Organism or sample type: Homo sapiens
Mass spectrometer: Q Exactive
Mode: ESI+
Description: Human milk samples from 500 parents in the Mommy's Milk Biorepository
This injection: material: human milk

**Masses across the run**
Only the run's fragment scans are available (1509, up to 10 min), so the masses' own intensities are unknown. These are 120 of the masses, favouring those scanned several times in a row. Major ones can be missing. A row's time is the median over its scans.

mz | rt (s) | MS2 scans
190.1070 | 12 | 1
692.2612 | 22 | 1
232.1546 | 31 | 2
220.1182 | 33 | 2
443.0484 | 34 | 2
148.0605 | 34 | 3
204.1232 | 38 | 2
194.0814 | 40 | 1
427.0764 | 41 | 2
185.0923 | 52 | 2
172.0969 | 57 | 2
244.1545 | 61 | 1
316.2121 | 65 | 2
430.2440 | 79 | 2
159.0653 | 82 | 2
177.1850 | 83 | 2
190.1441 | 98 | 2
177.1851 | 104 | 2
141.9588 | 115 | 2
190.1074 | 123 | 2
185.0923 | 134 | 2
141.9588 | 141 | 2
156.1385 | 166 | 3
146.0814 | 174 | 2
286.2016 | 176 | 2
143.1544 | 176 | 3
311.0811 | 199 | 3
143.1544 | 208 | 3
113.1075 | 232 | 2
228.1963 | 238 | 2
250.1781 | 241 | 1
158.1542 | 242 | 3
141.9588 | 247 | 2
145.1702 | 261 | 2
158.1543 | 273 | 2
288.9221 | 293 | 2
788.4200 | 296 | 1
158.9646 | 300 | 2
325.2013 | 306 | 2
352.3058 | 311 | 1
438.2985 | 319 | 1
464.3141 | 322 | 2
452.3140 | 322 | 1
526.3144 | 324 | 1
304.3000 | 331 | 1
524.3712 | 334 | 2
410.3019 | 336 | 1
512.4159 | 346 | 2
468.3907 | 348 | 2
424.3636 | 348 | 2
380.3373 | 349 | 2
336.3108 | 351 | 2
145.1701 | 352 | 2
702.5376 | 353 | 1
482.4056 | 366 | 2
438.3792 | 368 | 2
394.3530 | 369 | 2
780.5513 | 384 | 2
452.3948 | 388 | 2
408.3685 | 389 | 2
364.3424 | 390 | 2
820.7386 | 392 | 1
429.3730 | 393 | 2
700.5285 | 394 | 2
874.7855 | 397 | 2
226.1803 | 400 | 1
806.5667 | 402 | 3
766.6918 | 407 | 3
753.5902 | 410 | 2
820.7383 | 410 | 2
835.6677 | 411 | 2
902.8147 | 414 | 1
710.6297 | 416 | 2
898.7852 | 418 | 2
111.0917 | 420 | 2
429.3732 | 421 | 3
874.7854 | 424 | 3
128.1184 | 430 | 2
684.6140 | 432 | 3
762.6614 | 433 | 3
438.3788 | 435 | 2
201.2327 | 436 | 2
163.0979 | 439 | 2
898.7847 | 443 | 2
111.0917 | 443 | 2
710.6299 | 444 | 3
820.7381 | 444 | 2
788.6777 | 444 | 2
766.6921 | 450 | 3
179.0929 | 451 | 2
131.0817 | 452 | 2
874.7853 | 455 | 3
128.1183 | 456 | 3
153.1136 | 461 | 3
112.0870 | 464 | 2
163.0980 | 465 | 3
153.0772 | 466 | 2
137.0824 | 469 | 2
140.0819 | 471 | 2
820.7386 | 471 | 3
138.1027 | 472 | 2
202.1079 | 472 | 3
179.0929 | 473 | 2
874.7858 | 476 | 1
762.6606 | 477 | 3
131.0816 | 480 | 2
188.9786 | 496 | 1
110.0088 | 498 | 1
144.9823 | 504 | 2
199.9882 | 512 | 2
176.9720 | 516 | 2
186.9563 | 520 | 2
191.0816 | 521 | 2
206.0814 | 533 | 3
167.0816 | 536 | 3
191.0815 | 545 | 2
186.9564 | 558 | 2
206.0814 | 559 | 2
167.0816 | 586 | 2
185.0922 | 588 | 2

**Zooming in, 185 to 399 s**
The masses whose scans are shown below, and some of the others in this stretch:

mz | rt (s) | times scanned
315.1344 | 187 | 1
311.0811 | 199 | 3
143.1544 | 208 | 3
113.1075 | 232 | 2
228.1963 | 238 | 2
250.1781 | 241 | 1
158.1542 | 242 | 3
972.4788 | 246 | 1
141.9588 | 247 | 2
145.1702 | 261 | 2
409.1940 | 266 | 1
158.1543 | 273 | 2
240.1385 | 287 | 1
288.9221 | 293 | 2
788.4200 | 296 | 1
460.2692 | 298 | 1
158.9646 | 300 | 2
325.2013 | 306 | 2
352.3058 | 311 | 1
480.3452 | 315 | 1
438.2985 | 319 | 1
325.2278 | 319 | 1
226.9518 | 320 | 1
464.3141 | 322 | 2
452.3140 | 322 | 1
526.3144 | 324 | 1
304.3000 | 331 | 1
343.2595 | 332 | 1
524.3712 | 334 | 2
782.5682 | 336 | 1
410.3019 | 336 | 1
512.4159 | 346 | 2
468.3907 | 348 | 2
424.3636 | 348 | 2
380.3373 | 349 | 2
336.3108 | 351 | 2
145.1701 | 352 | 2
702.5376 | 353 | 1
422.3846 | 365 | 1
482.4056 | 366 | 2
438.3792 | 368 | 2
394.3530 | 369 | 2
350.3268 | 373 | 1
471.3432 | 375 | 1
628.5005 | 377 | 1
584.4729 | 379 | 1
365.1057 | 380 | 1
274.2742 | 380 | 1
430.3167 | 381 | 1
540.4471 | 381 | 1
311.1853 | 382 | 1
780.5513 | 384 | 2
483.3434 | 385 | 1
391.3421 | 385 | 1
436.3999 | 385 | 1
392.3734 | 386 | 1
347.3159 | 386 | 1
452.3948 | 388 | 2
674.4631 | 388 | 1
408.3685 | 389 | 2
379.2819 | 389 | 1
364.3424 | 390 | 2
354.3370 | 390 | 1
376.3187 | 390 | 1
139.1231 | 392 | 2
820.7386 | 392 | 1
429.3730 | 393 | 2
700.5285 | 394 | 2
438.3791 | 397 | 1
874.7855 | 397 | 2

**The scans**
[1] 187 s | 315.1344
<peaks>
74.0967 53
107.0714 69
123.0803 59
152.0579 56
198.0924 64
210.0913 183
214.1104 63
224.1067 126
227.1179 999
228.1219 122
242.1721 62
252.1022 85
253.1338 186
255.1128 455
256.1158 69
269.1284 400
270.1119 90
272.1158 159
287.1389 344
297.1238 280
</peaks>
C17H19N2O4+; most likely C17H18N2O4 as [M+H]+. No structure assigned.
Possible structures for C17H18N2O4 [M+H]+ (probability): C=CC1=C(C)C(=O)NC1=Cc1[nH]c(C=O)c(CCC(=O)O)c1C, p=0.18 | C=CC1=C(C)C(=Cc2[nH]c(C=O)c(CCC(=O)O)c2C)NC1=O, p=0.09 | other, p=0.73
Peak assignments: m/z 74.0967 C4H12N+ | m/z 107.0714 C4H11O3+ | m/z 123.0803 C8H11O+ | m/z 198.0924 C13H12NO+ | m/z 210.0913 C14H12NO+ | m/z 224.1067 C15H14NO+ | m/z 227.1179 C14H15N2O+ | m/z 252.1022 C16H14NO2+ | m/z 253.1338 C16H17N2O+ | m/z 255.1128 C15H15N2O2+ | m/z 269.1284 C16H17N2O2+ | m/z 270.1119 C16H16NO3+ | m/z 272.1158 C15H16N2O3+• | m/z 287.1389 C16H19N2O3+ | m/z 297.1238 C17H17N2O3+

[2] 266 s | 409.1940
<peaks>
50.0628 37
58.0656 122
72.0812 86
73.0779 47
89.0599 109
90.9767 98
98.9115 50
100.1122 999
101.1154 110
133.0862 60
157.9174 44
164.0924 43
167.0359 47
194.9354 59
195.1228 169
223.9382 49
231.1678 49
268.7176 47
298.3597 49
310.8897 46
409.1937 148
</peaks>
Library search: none. No formula scored well. By mass alone: 133.0862 C6H13O3+, 100.1122 C6H14N+, 89.0599 C4H9O2+, 72.0812 C4H10N+, 58.0656 C3H8N+.

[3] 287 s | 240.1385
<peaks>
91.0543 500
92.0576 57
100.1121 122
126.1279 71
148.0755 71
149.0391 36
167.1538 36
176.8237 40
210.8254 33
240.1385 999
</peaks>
C16H18NO+; most likely C16H17NO as [M+H]+. No structure assigned.
Peak assignments: m/z 91.0543 C7H7+ | m/z 148.0755 C9H10NO+ | m/z 240.1385 precursor

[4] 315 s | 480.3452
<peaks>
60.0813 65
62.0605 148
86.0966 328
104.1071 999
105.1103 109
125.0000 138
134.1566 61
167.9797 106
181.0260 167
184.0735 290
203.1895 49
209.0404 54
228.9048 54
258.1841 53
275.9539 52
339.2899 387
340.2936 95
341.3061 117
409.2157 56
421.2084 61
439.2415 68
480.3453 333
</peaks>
Likely the lipid LPC O-16:1 (C24H50NO6P, [M+H]+).
Peak assignments: m/z 60.0813 C3H10N+ | m/z 62.0605 C2H8NO+ | m/z 86.0966 C5H12N+ | m/z 104.1071 C5H14NO+ | m/z 125.0000 C2H6O4P+ | m/z 181.0260 C5H10O5P+ | m/z 184.0735 C5H15NO4P+ | m/z 339.2899 C21H39O3+ | m/z 341.3061 C21H41O3+ | m/z 480.3453 precursor

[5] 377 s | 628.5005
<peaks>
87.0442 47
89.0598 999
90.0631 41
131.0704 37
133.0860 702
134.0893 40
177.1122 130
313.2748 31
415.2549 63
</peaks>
[M+NH4]+ of C32H66O10; a weak lead is CCCCCCCCCCCCCCOCCOCCOCCOCCOCCOCCOCCOCCOCCO or something close to it.
Peak assignments: m/z 87.0442 C4H7O2+ | m/z 89.0598 C4H9O2+ | m/z 133.0860 C6H13O3+ | m/z 177.1122 C8H17O4+ | m/z 415.2549 C18H39O10+

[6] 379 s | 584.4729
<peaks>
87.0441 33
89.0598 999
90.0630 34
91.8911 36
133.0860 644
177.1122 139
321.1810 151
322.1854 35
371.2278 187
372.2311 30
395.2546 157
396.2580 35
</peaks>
[M+NH4]+ of C30H62O9; a weak lead is CCCCCCCCCCCCCCOCCOCCOCCOCCOCCOCCOCCOCCO or something close to it.
Peak assignments: m/z 89.0598 C4H9O2+ | m/z 133.0860 C6H13O3+ | m/z 177.1122 C8H17O4+ | m/z 371.2278 C16H35O9+

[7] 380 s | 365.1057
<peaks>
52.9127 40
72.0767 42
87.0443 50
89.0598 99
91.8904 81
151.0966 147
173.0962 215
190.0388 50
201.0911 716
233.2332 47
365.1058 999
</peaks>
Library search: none. Candidate ion formulas, none certain: C18H21O6S+ 0.85. Top candidate: [M+H]+ of C18H20O6S. Assuming C18H21O6S+: assigned product ions: 201.0911 C13H13O2+, 173.0962 C12H13O+, 151.0966 C6H15O4+, 89.0598 C4H9O2+, 87.0443 C4H7O2+.

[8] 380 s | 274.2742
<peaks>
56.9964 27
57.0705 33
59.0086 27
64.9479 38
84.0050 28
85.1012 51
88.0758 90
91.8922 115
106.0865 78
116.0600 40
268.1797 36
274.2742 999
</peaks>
Best ion formula, uncertain: C16H36NO2+.

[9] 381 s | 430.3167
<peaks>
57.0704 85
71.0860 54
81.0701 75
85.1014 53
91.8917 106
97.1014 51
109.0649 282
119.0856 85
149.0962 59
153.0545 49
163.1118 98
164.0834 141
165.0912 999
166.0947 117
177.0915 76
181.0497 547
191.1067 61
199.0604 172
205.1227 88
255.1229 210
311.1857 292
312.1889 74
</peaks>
Best ion formula, uncertain: C23H44NO6+. This spectrum alone may not be enough to confirm it.
Peak assignments: m/z 57.0704 C4H9+ | m/z 71.0860 C5H11+ | m/z 81.0701 C6H9+ | m/z 85.1014 C6H13+ | m/z 97.1014 C7H13+ | m/z 109.0649 C7H9O+ | m/z 119.0856 C9H11+ | m/z 149.0962 C10H13O+ | m/z 153.0545 C8H9O3+ | m/z 163.1118 C11H15O+ | m/z 164.0834 C10H12O2+• | m/z 165.0912 C10H13O2+ | m/z 177.0915 C11H13O2+ | m/z 181.0497 C9H9O4+ | m/z 191.1067 C12H15O2+ | m/z 199.0604 C9H11O5+ | m/z 205.1227 C13H17O2+

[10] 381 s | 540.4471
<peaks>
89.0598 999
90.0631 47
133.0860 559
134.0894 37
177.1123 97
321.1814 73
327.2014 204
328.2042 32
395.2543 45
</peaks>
[M+NH4]+ of C28H58O8; a weak lead is CCCCCCCCCCCCCCOCCOCCOCCOCCOCCOCCOCCO or something close to it. Likely class: Organooxygen compounds.
Peak assignments: m/z 327.2014 C14H31O8+

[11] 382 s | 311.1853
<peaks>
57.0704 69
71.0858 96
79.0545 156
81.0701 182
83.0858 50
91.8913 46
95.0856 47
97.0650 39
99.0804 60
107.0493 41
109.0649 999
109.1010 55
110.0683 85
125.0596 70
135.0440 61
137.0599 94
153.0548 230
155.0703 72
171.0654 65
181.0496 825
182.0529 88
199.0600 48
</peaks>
C17H27O5+; most likely C17H26O5 as [M+H]+. No structure assigned.
Possible structures for C17H26O5 [M+H]+ (probability): CC(C)COC(=O)C1=C(C(=O)OCC(C)C)C2(C)CCC1O2, p=0.11 | dibutyl 3-oxatricyclo[3.2.1.02,4]octane-6,7-dicarboxylate, CCCCOC(=O)C1C2CC(C3OC23)C1C(=O)OCCCC, p=0.05 | other, p=0.84
Peak assignments: m/z 57.0704 C4H9+ | m/z 71.0858 C5H11+ | m/z 79.0545 C6H7+ | m/z 81.0701 C6H9+ | m/z 83.0858 C6H11+ | m/z 95.0856 C7H11+ | m/z 99.0804 C6H11O+ | m/z 107.0493 C7H7O+ | m/z 109.0649 C7H9O+ | m/z 109.1010 C8H13+ | m/z 125.0596 C7H9O2+ | m/z 135.0440 C8H7O2+ | m/z 137.0599 C8H9O2+ | m/z 153.0548 C8H9O3+ | m/z 155.0703 C8H11O3+ | m/z 171.0654 C8H11O4+ | m/z 181.0496 C9H9O4+ | m/z 199.0600 C9H11O5+

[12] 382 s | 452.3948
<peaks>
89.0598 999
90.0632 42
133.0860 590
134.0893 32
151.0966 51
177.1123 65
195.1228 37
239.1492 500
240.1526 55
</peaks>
Likely CCCCCCCCCCCCCCOCCOCCOCCOCCOCCO or a close isomer (C24H50O6, [M+NH4]+). Likely class: Organooxygen compounds.
Peak assignments: m/z 151.0966 C6H15O4+ | m/z 239.1492 C10H23O6+

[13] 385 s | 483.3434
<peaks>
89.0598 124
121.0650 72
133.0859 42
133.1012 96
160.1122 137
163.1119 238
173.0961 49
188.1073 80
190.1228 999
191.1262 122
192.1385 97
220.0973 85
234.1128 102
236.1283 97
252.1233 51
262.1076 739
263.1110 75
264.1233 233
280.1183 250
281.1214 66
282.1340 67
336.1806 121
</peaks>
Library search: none. Candidate ion formulas, none certain: C26H47N2O6+ 0.34. By mass alone: 163.1119 C11H15O+, 160.1122 C11H14N+, 133.1012 C10H13+, 121.0650 C8H9O+, 89.0598 C4H9O2+.

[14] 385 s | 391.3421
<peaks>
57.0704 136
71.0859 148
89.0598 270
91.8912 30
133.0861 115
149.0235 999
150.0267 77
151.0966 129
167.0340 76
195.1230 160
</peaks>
The ion is C22H47O5+.

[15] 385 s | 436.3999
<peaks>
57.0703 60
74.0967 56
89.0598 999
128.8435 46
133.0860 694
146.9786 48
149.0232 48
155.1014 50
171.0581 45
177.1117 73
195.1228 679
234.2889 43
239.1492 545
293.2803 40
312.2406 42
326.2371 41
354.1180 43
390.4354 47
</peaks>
[M+NH4]+ of C24H50O5; a weak lead is 2-[2-[2-(2-hexadecoxyethoxy)ethoxy]ethoxy]ethanol, CCCCCCCCCCCCCCCCOCCOCCOCCOCCO or something close to it.
Peak assignments: m/z 57.0703 C4H9+ | m/z 195.1228 C8H19O5+

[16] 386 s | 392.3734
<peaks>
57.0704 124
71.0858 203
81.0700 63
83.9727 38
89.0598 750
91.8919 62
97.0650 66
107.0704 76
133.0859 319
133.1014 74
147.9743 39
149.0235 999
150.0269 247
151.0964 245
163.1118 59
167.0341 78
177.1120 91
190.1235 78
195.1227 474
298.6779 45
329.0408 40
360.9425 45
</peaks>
Best ion formula, uncertain: C22H50NO4+.

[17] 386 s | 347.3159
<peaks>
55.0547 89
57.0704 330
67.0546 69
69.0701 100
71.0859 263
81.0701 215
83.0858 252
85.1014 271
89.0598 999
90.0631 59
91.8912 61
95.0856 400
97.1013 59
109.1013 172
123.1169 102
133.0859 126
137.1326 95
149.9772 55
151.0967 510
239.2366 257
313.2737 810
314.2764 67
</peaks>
[M+H]+ of C20H42O4; a weak lead is 2-[2-(2-tetradecoxyethoxy)ethoxy]ethanol, CCCCCCCCCCCCCCOCCOCCOCCO or something close to it.
Peak assignments: m/z 55.0547 C4H7+ | m/z 57.0704 C4H9+ | m/z 67.0546 C5H7+ | m/z 69.0701 C5H9+ | m/z 71.0859 C5H11+ | m/z 81.0701 C6H9+ | m/z 83.0858 C6H11+ | m/z 85.1014 C6H13+ | m/z 95.0856 C7H11+ | m/z 97.1013 C7H13+ | m/z 109.1013 C8H13+ | m/z 123.1169 C9H15+ | m/z 137.1326 C10H17+ | m/z 151.0967 C6H15O4+ | m/z 313.2737 C19H37O3+

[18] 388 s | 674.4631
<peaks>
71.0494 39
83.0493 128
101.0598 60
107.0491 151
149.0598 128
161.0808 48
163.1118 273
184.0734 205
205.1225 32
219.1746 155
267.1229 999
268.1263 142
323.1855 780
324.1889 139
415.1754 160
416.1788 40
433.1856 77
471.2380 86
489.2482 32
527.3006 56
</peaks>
Likely CC(C)(C)c1cc(CCC(=O)OCC(CO)(CO)COC(=O)CCc2cc(C(C)(C)C)c(O)c(C(C)(C)C)c2)cc(C(C)(C)C)c1O (C39H60O8, [M+NH4]+). Likely class: Benzene and substituted derivatives.
Possible structures for C39H60O8 [M+NH4]+ (probability): CC(C)(C)c1cc(CCC(=O)OCC(CO)(CO)COC(=O)CCc2cc(C(C)(C)C)c(O)c(C(C)(C)C)c2)cc(C(C)(C)C)c1O, p=0.75 | other, p=0.25
Peak assignments: m/z 83.0493 C5H7O+ | m/z 101.0598 C5H9O2+ | m/z 107.0491 C7H7O+ hydroxybenzyl | m/z 149.0598 C9H9O2+ | m/z 161.0808 C7H13O4+ | m/z 163.1118 C11H15O+ | m/z 219.1746 C15H23O+ (*Cc1cc(C(C)(C)C)c(O)c(C(C)(C)C)c1) | m/z 267.1229 C14H19O5+ | m/z 323.1855 C18H27O5+ | m/z 433.1856 C23H29O8+

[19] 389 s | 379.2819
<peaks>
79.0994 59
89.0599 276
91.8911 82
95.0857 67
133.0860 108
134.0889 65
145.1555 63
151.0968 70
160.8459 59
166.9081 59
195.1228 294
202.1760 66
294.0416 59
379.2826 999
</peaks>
The ion is C21H40NaO4+. This scan alone may not settle the call.

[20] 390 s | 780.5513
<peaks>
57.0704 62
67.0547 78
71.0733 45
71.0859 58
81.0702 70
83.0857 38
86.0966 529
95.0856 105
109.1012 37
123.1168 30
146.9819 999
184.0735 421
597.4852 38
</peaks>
Best ion formula, uncertain: C44H79NO8P+. Likely class: Glycerophospholipids.
Peak assignments: m/z 57.0704 C4H9+ | m/z 67.0547 C5H7+ | m/z 71.0859 C5H11+ | m/z 81.0702 C6H9+ | m/z 86.0966 C5H12N+ | m/z 95.0856 C7H11+ | m/z 184.0735 C5H15NO4P+

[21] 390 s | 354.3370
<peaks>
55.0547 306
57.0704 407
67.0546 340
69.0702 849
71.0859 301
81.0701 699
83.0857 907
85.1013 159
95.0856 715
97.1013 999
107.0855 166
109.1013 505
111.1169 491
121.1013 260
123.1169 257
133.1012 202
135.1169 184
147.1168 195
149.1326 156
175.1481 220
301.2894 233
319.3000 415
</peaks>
The ion is C22H44NO2+.
Peak assignments: m/z 55.0547 C4H7+ | m/z 57.0704 C4H9+ | m/z 67.0546 C5H7+ | m/z 69.0702 C5H9+ | m/z 71.0859 C5H11+ | m/z 81.0701 C6H9+ | m/z 83.0857 C6H11+ | m/z 85.1013 C6H13+ | m/z 95.0856 C7H11+ | m/z 97.1013 C7H13+ | m/z 107.0855 C8H11+ | m/z 109.1013 C8H13+ | m/z 111.1169 C8H15+ | m/z 121.1013 C9H13+ | m/z 123.1169 C9H15+ | m/z 133.1012 C10H13+ | m/z 135.1169 C10H15+ | m/z 147.1168 C11H15+ | m/z 149.1326 C11H17+ | m/z 175.1481 C13H19+ | m/z 301.2894 C22H37+ | m/z 319.3000 C22H39O+

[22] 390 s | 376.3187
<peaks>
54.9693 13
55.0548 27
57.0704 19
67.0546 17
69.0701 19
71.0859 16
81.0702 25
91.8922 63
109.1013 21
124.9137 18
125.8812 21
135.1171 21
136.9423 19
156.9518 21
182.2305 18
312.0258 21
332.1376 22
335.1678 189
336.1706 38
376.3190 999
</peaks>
The ion is C22H43NNaO2+. This ion alone may not settle the call.

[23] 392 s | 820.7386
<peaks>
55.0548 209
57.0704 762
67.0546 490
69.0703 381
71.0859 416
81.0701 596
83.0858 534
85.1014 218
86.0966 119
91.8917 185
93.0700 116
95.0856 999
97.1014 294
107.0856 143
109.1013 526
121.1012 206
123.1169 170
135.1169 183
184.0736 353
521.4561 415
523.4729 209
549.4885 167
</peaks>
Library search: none. No formula scored well. By mass alone: 135.1169 C10H15+, 123.1169 C9H15+, 121.1012 C9H13+, 109.1013 C8H13+, 107.0856 C8H11+, 97.1014 C7H13+, 95.0856 C7H11+, 93.0700 C7H9+, 86.0966 C5H12N+, 85.1014 C6H13+, 83.0858 C6H11+, 81.0701 C6H9+, 71.0859 C5H11+, 69.0703 C5H9+, 67.0546 C5H7+.

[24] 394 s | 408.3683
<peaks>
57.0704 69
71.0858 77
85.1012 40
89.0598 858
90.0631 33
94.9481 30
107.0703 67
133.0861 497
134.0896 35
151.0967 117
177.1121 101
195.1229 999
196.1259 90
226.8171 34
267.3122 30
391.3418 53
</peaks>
[M+NH4]+ of C22H46O5; a weak lead is 2-[2-[2-(2-tetradecoxyethoxy)ethoxy]ethoxy]ethanol, CCCCCCCCCCCCCCOCCOCCOCCOCCO or something close to it.
Peak assignments: m/z 57.0704 C4H9+ | m/z 71.0858 C5H11+ | m/z 85.1012 C6H13+ | m/z 107.0703 C4H11O3+ | m/z 151.0967 C6H15O4+ | m/z 195.1229 C8H19O5+ | m/z 391.3418 C22H47O5+

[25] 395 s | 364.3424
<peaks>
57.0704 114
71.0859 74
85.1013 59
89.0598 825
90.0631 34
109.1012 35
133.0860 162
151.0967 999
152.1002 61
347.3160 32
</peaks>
Comes out with scan 17, and together they fit one molecule, C20H42O4, as [M+H]+ there and [M+NH4]+ here. [M+NH4]+ of C20H42O4; a weak lead is 2-[2-(2-tetradecoxyethoxy)ethoxy]ethanol, CCCCCCCCCCCCCCOCCOCCOCCO or something close to it.
Peak assignments: m/z 57.0704 C4H9+ | m/z 71.0859 C5H11+ | m/z 85.1013 C6H13+ | m/z 151.0967 C6H15O4+

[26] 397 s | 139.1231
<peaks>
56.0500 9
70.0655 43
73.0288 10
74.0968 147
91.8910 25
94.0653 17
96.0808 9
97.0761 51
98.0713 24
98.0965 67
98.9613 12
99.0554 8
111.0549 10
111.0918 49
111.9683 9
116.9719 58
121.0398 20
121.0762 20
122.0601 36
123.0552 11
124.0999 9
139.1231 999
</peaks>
Best ion formula, uncertain: C8H15N2+.
Peak assignments: m/z 56.0500 C3H6N+ | m/z 70.0655 C4H8N+ | m/z 74.0968 C4H12N+ | m/z 94.0653 C6H8N+ | m/z 96.0808 C6H10N+ | m/z 97.0761 C5H9N2+ | m/z 98.0965 C6H12N+ | m/z 111.0918 C6H11N2+ | m/z 139.1231 precursor

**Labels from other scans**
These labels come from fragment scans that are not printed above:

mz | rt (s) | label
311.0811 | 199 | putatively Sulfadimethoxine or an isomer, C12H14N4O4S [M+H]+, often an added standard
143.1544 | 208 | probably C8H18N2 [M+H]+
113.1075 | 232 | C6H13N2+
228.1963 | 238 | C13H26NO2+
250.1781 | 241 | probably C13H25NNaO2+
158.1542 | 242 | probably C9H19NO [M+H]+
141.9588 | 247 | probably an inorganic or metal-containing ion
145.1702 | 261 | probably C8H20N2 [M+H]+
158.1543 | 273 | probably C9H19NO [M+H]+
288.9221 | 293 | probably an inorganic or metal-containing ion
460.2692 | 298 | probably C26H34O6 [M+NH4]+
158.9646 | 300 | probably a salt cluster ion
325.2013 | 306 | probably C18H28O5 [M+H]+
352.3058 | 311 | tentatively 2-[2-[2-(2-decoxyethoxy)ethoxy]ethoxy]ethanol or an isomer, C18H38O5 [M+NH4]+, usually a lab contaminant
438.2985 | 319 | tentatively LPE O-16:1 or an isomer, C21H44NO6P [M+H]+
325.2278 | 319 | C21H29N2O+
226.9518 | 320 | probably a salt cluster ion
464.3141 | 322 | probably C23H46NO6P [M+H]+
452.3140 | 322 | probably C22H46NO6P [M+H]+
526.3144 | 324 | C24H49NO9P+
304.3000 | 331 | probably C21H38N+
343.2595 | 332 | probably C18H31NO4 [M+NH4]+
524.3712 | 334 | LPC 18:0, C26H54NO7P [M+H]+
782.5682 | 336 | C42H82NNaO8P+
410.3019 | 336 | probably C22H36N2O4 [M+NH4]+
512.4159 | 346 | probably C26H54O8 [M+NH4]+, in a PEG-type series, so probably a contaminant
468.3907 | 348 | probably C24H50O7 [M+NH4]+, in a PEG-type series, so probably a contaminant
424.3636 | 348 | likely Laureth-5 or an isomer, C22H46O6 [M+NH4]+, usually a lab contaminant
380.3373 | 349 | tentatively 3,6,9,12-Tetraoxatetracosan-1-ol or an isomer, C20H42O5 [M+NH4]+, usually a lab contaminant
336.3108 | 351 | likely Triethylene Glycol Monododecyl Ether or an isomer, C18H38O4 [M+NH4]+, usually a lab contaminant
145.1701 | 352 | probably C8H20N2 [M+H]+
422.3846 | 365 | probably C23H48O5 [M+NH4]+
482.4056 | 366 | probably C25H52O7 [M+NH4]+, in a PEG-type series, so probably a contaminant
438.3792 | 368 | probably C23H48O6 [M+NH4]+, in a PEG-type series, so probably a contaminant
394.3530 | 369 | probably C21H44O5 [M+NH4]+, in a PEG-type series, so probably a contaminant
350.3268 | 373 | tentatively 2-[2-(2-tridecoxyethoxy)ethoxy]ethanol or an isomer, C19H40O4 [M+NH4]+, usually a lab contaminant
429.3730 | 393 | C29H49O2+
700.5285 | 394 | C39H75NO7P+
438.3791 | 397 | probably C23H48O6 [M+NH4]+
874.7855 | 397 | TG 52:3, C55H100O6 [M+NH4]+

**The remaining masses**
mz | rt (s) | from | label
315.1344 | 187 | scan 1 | probably C17H18N2O4 [M+H]+
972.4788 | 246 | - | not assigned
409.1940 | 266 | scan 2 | not assigned
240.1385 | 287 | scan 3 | probably C16H17NO [M+H]+
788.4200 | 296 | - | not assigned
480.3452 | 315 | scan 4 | likely LPC O-16:1, C24H50NO6P [M+H]+
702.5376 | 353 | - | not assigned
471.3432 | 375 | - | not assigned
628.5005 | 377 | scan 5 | tentatively CCCCCCCCCCCCCCOCCOCCOCCOCCOCCOCCOCCOCCOCCO or an isomer, C32H66O10 [M+NH4]+, usually a lab contaminant
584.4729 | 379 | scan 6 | tentatively CCCCCCCCCCCCCCOCCOCCOCCOCCOCCOCCOCCOCCO or an isomer, C30H62O9 [M+NH4]+, usually a lab contaminant
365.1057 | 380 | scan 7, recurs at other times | not assigned (perhaps background, or a peak's tail)
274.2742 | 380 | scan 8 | tentatively C16H36NO2+
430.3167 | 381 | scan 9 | tentatively C23H44NO6+
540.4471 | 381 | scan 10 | tentatively CCCCCCCCCCCCCCOCCOCCOCCOCCOCCOCCOCCO or an isomer, C28H58O8 [M+NH4]+, usually a lab contaminant
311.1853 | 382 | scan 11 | probably C17H26O5 [M+H]+
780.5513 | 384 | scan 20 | tentatively C44H79NO8P+
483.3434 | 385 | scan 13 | not assigned
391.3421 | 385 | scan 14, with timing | probably [M+H]+ of the molecule that gives 408.3685 (C22H46O5), usually a lab contaminant
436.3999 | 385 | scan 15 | tentatively 2-[2-[2-(2-hexadecoxyethoxy)ethoxy]ethoxy]ethanol or an isomer, C24H50O5 [M+NH4]+, usually a lab contaminant
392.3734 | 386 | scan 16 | tentatively C22H50NO4+
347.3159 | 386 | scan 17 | tentatively 2-[2-(2-tetradecoxyethoxy)ethoxy]ethanol or an isomer, C20H42O4 [M+H]+, usually a lab contaminant
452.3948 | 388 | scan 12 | likely CCCCCCCCCCCCCCOCCOCCOCCOCCOCCO or an isomer, C24H50O6 [M+NH4]+, usually a lab contaminant
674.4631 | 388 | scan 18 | likely CC(C)(C)c1cc(CCC(=O)OCC(CO)(CO)COC(=O)CCc2cc(C(C)(C)C)c(O)c(C(C)(C)C)c2)cc(C(C)(C)C)c1O, C39H60O8 [M+NH4]+, usually a lab contaminant
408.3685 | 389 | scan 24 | tentatively 2-[2-[2-(2-tetradecoxyethoxy)ethoxy]ethoxy]ethanol or an isomer, C22H46O5 [M+NH4]+, usually a lab contaminant
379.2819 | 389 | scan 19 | probably C21H40NaO4+
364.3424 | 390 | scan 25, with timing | probably [M+NH4]+ of the molecule that gives 347.3159 (tentatively 2-[2-(2-tetradecoxyethoxy)ethoxy]ethanol or an isomer), usually a lab contaminant
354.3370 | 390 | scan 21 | C22H44NO2+
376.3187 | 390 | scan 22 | probably C22H43NNaO2+
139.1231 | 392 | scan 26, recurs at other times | tentatively C8H15N2+ (perhaps background, or a peak's tail)
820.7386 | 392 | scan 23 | not assigned

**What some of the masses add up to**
- At 386 s, 2 masses probably come from one molecule, tentatively 2-[2-(2-tetradecoxyethoxy)ethoxy]ethanol or an isomer (C20H42O4), usually a lab contaminant: 347.3159 [M+H]+ and 364.3424 [M+NH4]+.
- At 389 s, 2 masses probably come from one molecule, tentatively 2-[2-[2-(2-tetradecoxyethoxy)ethoxy]ethoxy]ethanol or an isomer (C22H46O5), usually a lab contaminant: 408.3685 [M+NH4]+ and 391.3421 [M+H]+.